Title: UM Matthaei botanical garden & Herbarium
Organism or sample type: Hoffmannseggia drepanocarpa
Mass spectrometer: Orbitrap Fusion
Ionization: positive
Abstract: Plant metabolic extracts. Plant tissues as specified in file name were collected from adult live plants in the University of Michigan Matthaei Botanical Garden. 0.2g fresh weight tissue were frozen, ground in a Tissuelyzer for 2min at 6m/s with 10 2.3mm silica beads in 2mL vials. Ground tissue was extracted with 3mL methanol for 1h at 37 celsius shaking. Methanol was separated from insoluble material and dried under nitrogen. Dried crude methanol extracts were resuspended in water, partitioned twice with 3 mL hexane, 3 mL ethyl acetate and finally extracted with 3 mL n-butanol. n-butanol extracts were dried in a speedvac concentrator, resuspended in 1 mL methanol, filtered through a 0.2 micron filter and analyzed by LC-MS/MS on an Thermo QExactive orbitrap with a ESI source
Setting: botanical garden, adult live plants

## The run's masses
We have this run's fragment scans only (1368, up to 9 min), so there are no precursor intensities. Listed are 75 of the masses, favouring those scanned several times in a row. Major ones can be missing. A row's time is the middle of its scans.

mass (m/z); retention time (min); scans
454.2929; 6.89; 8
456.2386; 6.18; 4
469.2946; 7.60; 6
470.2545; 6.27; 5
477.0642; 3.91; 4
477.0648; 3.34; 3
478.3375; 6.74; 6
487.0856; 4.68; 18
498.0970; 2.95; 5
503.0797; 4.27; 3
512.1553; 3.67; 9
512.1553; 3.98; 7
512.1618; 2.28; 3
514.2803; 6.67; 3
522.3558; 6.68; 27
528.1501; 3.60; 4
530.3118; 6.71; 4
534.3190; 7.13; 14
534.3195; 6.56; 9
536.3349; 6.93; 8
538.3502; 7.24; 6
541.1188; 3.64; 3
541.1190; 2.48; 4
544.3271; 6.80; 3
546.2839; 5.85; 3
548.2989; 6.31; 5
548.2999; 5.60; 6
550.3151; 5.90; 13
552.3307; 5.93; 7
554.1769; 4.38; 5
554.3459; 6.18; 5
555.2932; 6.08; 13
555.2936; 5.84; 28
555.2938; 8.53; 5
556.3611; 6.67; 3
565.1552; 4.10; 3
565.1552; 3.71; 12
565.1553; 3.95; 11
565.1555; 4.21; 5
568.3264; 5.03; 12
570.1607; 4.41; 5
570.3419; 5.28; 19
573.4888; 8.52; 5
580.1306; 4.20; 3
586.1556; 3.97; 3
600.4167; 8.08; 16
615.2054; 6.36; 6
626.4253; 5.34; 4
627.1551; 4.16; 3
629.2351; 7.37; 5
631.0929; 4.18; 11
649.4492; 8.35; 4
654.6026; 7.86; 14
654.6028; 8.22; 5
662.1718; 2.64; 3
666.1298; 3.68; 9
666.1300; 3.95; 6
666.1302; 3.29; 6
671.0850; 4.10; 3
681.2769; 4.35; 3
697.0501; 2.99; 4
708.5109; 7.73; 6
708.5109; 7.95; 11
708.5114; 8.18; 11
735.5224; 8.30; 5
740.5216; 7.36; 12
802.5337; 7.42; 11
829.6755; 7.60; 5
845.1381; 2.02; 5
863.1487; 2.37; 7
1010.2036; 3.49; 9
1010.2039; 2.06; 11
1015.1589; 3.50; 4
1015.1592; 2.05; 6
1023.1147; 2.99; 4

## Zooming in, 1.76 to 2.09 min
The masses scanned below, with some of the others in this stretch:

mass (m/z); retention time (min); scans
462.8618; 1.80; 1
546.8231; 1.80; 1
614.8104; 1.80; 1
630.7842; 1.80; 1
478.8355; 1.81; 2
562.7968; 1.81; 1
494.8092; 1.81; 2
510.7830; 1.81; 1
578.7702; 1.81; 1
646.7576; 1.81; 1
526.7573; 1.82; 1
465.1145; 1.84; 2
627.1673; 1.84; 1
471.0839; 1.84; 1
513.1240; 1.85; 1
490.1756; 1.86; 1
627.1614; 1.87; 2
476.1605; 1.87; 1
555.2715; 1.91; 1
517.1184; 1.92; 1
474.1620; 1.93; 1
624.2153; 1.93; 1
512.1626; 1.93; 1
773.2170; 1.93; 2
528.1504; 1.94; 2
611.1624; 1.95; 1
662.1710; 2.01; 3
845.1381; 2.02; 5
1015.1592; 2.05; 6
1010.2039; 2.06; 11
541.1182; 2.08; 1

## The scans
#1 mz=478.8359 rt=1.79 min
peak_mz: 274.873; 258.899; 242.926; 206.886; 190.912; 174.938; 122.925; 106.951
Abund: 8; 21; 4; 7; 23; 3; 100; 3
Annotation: Likely inorganic or metal-containing ion.

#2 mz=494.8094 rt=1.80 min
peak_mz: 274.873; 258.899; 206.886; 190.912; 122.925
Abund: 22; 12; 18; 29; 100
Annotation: Likely inorganic or metal-containing ion.

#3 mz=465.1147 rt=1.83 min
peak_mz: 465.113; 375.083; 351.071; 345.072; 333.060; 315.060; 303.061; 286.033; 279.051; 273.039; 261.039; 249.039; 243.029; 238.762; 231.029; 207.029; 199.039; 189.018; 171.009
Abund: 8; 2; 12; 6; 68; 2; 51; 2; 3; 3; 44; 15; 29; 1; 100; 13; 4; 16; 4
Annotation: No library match. Ranked ion formulas (unconfirmed): C20H21N2O11+ 0.52; C21H25N2O6S2+ 0.12. The first would be C20H20N2O11 as [M+H]+. If C20H21N2O11+: fragment formulas: 351.071 C16H15O9+, 345.072 C16H13N2O7+, 333.060 C16H13O8+, 303.061 C14H11N2O6+, 261.039 C13H9O6+, 249.039 C12H9O6+, 243.029 C13H7O5+, 231.029 C12H7O5+, 207.029 C10H7O5+, 199.039 C12H7O3+. Neutral losses: C6H10O5 to 303.061.

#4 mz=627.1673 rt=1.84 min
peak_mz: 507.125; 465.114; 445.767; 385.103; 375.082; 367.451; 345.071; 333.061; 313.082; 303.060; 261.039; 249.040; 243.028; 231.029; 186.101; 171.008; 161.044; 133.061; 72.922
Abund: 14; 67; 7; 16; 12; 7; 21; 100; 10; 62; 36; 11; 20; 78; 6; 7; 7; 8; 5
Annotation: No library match. Ranked ion formulas (unconfirmed): C26H31N2O16+ 0.32. Neutral losses: C6H10O5 to 465.114, C12H20O10 to 303.060.

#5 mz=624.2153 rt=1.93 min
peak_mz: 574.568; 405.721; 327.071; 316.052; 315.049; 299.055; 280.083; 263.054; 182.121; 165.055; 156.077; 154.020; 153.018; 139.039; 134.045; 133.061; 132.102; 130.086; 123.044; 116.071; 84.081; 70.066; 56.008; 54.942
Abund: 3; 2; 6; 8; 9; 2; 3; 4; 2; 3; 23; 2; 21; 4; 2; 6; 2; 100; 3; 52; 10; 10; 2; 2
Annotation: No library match. No confident formula. By mass alone: 156.077 C6H10N3O2+, 130.086 C6H12NO2+, 116.071 C5H10NO2+, 84.081 C5H10N+, 70.066 C4H8N+.

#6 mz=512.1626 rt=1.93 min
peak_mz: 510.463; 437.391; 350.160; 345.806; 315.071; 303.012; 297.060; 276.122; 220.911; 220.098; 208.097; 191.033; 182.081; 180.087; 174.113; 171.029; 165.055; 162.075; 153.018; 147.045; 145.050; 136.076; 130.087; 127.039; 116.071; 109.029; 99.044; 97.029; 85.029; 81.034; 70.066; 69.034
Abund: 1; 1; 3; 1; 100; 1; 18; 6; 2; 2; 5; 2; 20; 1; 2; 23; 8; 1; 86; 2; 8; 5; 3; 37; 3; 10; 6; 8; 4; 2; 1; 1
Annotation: [M+NH4]+ of C19H26O15; a weak lead is 6-O-Galloylsucrose, O=C(OCC1OC(OC2(CO)OC(CO)C(O)C2O)C(O)C(O)C1O)c1cc(O)c(O)c(O)c1 or something close to it.
Candidates for C19H26O15 [M+NH4]+, with the chance of each: 6-O-Galloylsucrose, O=C(OCC1OC(OC2(CO)OC(CO)C(O)C2O)C(O)C(O)C1O)c1cc(O)c(O)c(O)c1, p=0.15; 6a(2)-O-Galloylsucrose, O=C(OCC1OC(CO)(OC2OC(CO)C(O)C(O)C2O)C(O)C1O)c1cc(O)c(O)c(O)c1, p=0.04; something else, p=0.81
Peak assignments: 85.029: C4H5O2+; 97.029: C5H5O2+; 99.044: C5H7O2+; 109.029: C6H5O2+; 127.039: C6H7O3+; 145.050: C6H9O4+; 153.018: C7H5O4+; 165.055: C9H9O3+; 171.029: C7H7O5+; 182.081: C9H12NO3+; 208.097: C11H14NO3+; 276.122: C15H18NO4+; 315.071: C13H15O9+

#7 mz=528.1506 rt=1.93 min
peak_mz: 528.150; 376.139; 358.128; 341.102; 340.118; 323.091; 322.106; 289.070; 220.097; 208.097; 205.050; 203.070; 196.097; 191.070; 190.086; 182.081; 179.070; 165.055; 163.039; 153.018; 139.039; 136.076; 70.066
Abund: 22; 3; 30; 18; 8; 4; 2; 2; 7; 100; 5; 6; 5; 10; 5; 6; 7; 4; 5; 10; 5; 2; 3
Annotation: Likely formula C26H25NO11 ([M+H]+, ion C26H26NO11+). Class: Flavonoids.
Candidates for C26H25NO11 [M+H]+, with the chance of each: O=C(OC1Cc2c(O)cc(O)c(C3CCCN3)c2OC1c1cc(O)c(O)c(O)c1)c1cc(O)c(O)c(O)c1 (in silico), p=0.15; something else, p=0.85
Peak assignments: 139.039: C7H7O3+; 153.018: C7H5O4+; 163.039: C9H7O3+; 165.055: C9H9O3+; 179.070: C10H11O3+; 182.081: C9H12NO3+; 190.086: C11H12NO2+; 191.070: C11H11O3+; 196.097: C10H14NO3+; 203.070: C12H11O3+; 205.050: C11H9O4+; 208.097: C11H14NO3+; 220.097: C12H14NO3+; 323.091: C19H15O5+; 340.118: C19H18NO5+; 341.102: C19H17O6+; 358.128: C19H20NO6+; 528.150: C26H26NO11+ (precursor)

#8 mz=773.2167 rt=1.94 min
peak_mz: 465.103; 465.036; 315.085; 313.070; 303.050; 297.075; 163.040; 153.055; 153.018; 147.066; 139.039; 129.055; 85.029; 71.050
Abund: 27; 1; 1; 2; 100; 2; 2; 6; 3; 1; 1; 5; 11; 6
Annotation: Likely formula C33H40O21 ([M+H]+, ion C33H41O21+). Class: Flavonoids.
Candidates for C33H40O21 [M+H]+, with the chance of each: CC1OC(OC2C(Oc3c(-c4ccc(O)c(O)c4)oc4cc(OC5OC(CO)C(O)C(O)C5O)cc(O)c4c3=O)OC(CO)C(O)C2O)C(O)C(O)C1O, p=0.08; CC1OC(OCC2OC(Oc3c(-c4ccc(O)cc4)oc4cc(O)c(OC5OC(CO)C(O)C(O)C5O)c(O)c4c3=O)C(O)C(O)C2O)C(O)C(O)C1O, p=0.04; CC1OC(OCC2OC(Oc3cc(O)c4c(=O)c(OC5OC(CO)C(O)C(O)C5O)c(-c5ccc(O)c(O)c5)oc4c3)C(O)C(O)C2O)C(O)C(O)C1O, p=0.03; something else, p=0.85
Peak assignments: 71.050: C4H7O+; 85.029: C4H5O2+; 129.055: C6H9O3+; 153.055: C8H9O3+; 303.050: C15H11O7+; 465.103: C21H21O12+

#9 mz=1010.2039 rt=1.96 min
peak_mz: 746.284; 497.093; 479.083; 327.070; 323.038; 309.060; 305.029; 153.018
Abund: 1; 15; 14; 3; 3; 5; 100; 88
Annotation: Likely formula C42H40O28 ([M+NH4]+, ion C42H44NO28+).
Peak assignments: 153.018: C7H5O4+; 305.029: C14H9O8+; 309.060: C14H13O8+; 479.083: C21H19O13+; 497.093: C21H21O14+

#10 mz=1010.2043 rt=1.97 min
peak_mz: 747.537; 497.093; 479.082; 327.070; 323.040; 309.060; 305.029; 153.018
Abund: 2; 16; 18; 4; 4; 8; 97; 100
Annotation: Likely formula C42H40O28 ([M+NH4]+, ion C42H44NO28+).
Peak assignments: 153.018: C7H5O4+; 305.029: C14H9O8+; 309.060: C14H13O8+; 323.040: C14H11O9+; 479.082: C21H19O13+; 497.093: C21H21O14+

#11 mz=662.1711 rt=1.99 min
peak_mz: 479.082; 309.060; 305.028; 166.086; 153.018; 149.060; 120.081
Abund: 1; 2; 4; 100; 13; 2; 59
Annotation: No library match. Ranked ion formulas (unconfirmed): C30H32NO16+ 0.87. The first would be C30H28O16 as [M+NH4]+. If C30H32NO16+: fragment formulas: 305.028 C14H9O8+, 166.086 C9H12NO2+, 153.018 C7H5O4+.

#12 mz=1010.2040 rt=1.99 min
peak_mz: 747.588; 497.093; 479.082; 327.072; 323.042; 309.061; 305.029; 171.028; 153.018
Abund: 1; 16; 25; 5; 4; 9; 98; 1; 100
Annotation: Likely formula C42H40O28 ([M+NH4]+, ion C42H44NO28+).
Peak assignments: 153.018: C7H5O4+; 305.029: C14H9O8+; 309.061: C14H13O8+; 327.072: C14H15O9+; 479.082: C21H19O13+; 497.093: C21H21O14+

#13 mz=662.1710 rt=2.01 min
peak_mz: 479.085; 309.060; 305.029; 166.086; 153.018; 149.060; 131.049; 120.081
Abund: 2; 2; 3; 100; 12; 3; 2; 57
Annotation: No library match. Ranked ion formulas (unconfirmed): C30H32NO16+ 0.87. If C30H32NO16+: fragments: 166.086 C9H12NO2+, 153.018 C7H5O4+.

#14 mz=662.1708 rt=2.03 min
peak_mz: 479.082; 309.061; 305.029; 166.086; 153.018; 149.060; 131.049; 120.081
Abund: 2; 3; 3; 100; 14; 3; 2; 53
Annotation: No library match. Ranked ion formulas (unconfirmed): C30H32NO16+ 0.85. The first would be C30H28O16 as [M+NH4]+. If C30H32NO16+: assigned product ions: 166.086 C9H12NO2+, 153.018 C7H5O4+.

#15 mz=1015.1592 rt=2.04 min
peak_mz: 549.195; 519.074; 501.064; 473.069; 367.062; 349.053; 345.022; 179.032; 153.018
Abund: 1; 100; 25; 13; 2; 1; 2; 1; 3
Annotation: Elutes with scan 9, and the two masses fit one molecule, C42H40O28, as [M+NH4]+ there and [M+Na]+ here. The ion is then C42H40NaO28+.
Peak assignments: 473.069: C20H18NaO12+; 501.064: C21H18NaO13+; 519.074: C21H20NaO14+

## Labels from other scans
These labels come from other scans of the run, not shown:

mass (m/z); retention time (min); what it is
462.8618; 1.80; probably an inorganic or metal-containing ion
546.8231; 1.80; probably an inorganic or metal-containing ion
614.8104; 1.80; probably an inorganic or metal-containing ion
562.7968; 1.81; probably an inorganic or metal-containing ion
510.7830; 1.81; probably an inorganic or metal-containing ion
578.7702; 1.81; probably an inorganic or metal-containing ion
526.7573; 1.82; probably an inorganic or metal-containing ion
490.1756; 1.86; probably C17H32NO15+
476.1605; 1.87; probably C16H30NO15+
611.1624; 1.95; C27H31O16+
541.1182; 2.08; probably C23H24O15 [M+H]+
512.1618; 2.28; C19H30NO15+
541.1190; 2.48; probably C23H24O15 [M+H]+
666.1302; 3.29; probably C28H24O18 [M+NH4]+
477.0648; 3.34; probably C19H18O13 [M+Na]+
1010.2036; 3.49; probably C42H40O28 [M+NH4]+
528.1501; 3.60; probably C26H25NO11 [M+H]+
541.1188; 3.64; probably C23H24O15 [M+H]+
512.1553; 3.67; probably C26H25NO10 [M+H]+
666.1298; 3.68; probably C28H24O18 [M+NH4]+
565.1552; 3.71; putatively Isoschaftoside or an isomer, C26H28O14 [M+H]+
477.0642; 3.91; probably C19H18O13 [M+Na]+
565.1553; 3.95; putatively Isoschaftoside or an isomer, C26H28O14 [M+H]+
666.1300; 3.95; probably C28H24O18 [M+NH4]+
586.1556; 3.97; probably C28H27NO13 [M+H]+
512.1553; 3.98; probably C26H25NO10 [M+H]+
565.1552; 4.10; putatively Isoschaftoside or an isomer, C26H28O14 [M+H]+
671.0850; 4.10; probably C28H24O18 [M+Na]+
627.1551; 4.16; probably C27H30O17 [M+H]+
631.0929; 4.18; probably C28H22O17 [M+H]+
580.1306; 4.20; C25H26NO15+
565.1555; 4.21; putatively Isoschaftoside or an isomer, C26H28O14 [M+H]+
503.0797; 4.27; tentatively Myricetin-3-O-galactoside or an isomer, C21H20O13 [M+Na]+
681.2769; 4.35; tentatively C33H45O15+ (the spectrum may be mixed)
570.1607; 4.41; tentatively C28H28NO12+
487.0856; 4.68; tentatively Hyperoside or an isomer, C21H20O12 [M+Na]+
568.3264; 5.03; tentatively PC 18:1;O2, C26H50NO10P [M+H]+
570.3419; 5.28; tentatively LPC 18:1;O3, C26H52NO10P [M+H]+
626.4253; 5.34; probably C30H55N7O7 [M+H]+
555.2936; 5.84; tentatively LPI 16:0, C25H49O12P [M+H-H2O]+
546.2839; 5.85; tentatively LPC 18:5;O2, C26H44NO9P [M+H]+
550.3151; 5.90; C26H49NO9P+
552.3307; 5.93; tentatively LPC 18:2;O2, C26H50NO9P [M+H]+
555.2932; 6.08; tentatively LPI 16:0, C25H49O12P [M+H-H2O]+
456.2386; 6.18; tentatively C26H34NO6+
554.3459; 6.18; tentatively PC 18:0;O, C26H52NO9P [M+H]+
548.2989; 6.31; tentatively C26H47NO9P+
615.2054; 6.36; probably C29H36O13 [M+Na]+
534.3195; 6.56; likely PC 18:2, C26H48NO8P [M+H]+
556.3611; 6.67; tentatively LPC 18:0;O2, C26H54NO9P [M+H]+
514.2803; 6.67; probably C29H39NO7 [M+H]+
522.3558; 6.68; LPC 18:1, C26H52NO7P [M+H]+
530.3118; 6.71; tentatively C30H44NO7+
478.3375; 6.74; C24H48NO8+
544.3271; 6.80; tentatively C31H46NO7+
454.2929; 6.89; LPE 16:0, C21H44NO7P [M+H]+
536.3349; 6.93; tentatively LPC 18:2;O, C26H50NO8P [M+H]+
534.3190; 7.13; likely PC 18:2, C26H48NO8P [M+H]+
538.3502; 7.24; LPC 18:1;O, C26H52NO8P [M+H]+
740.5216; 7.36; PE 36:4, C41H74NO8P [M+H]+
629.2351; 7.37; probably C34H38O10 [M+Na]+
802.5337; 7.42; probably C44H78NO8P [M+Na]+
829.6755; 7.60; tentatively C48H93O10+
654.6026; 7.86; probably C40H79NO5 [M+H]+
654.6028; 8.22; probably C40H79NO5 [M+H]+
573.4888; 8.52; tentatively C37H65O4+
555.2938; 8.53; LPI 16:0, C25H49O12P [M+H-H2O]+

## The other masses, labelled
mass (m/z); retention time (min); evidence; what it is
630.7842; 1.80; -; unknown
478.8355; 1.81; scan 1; probably an inorganic or metal-containing ion
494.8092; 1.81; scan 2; probably an inorganic or metal-containing ion
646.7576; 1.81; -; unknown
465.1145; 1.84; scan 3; unknown
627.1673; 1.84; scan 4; unknown
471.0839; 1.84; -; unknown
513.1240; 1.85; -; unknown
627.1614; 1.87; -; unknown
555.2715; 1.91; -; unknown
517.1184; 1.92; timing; probably [M+Na]+ of the molecule that gives 512.1626 (tentatively 6-O-Galloylsucrose or an isomer)
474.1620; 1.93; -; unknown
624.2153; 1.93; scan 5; unknown
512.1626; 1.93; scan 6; tentatively 6-O-Galloylsucrose or an isomer, C19H26O15 [M+NH4]+
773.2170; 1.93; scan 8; probably C33H40O21 [M+H]+
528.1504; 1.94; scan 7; probably C26H25NO11 [M+H]+
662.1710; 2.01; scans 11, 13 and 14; unknown
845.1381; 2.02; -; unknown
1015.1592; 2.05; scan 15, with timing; probably [M+Na]+ of the molecule that gives 1010.2039 (C42H40O28)
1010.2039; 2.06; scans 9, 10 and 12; probably C42H40O28 [M+NH4]+
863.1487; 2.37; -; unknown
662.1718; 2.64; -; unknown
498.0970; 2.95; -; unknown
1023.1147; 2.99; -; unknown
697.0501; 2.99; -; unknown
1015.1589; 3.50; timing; probably [M+Na]+ of the molecule that gives 1010.2036 (C42H40O28)
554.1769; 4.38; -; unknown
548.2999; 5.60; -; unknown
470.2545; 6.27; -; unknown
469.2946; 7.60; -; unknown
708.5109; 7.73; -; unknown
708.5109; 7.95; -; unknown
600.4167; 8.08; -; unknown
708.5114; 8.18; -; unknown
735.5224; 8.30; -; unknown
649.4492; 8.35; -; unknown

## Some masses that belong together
- At 1.93 min, 2 masses probably come from one molecule, tentatively 6-O-Galloylsucrose or an isomer (C19H26O15): 512.1626 [M+NH4]+ and 517.1184 [M+Na]+.
- At 2.06 min, 2 masses probably come from one molecule, C42H40O28: 1010.2039 [M+NH4]+ and 1015.1592 [M+Na]+.
- At 3.49 min, 2 masses probably come from one molecule, C42H40O28: 1010.2036 [M+NH4]+ and 1015.1589 [M+Na]+.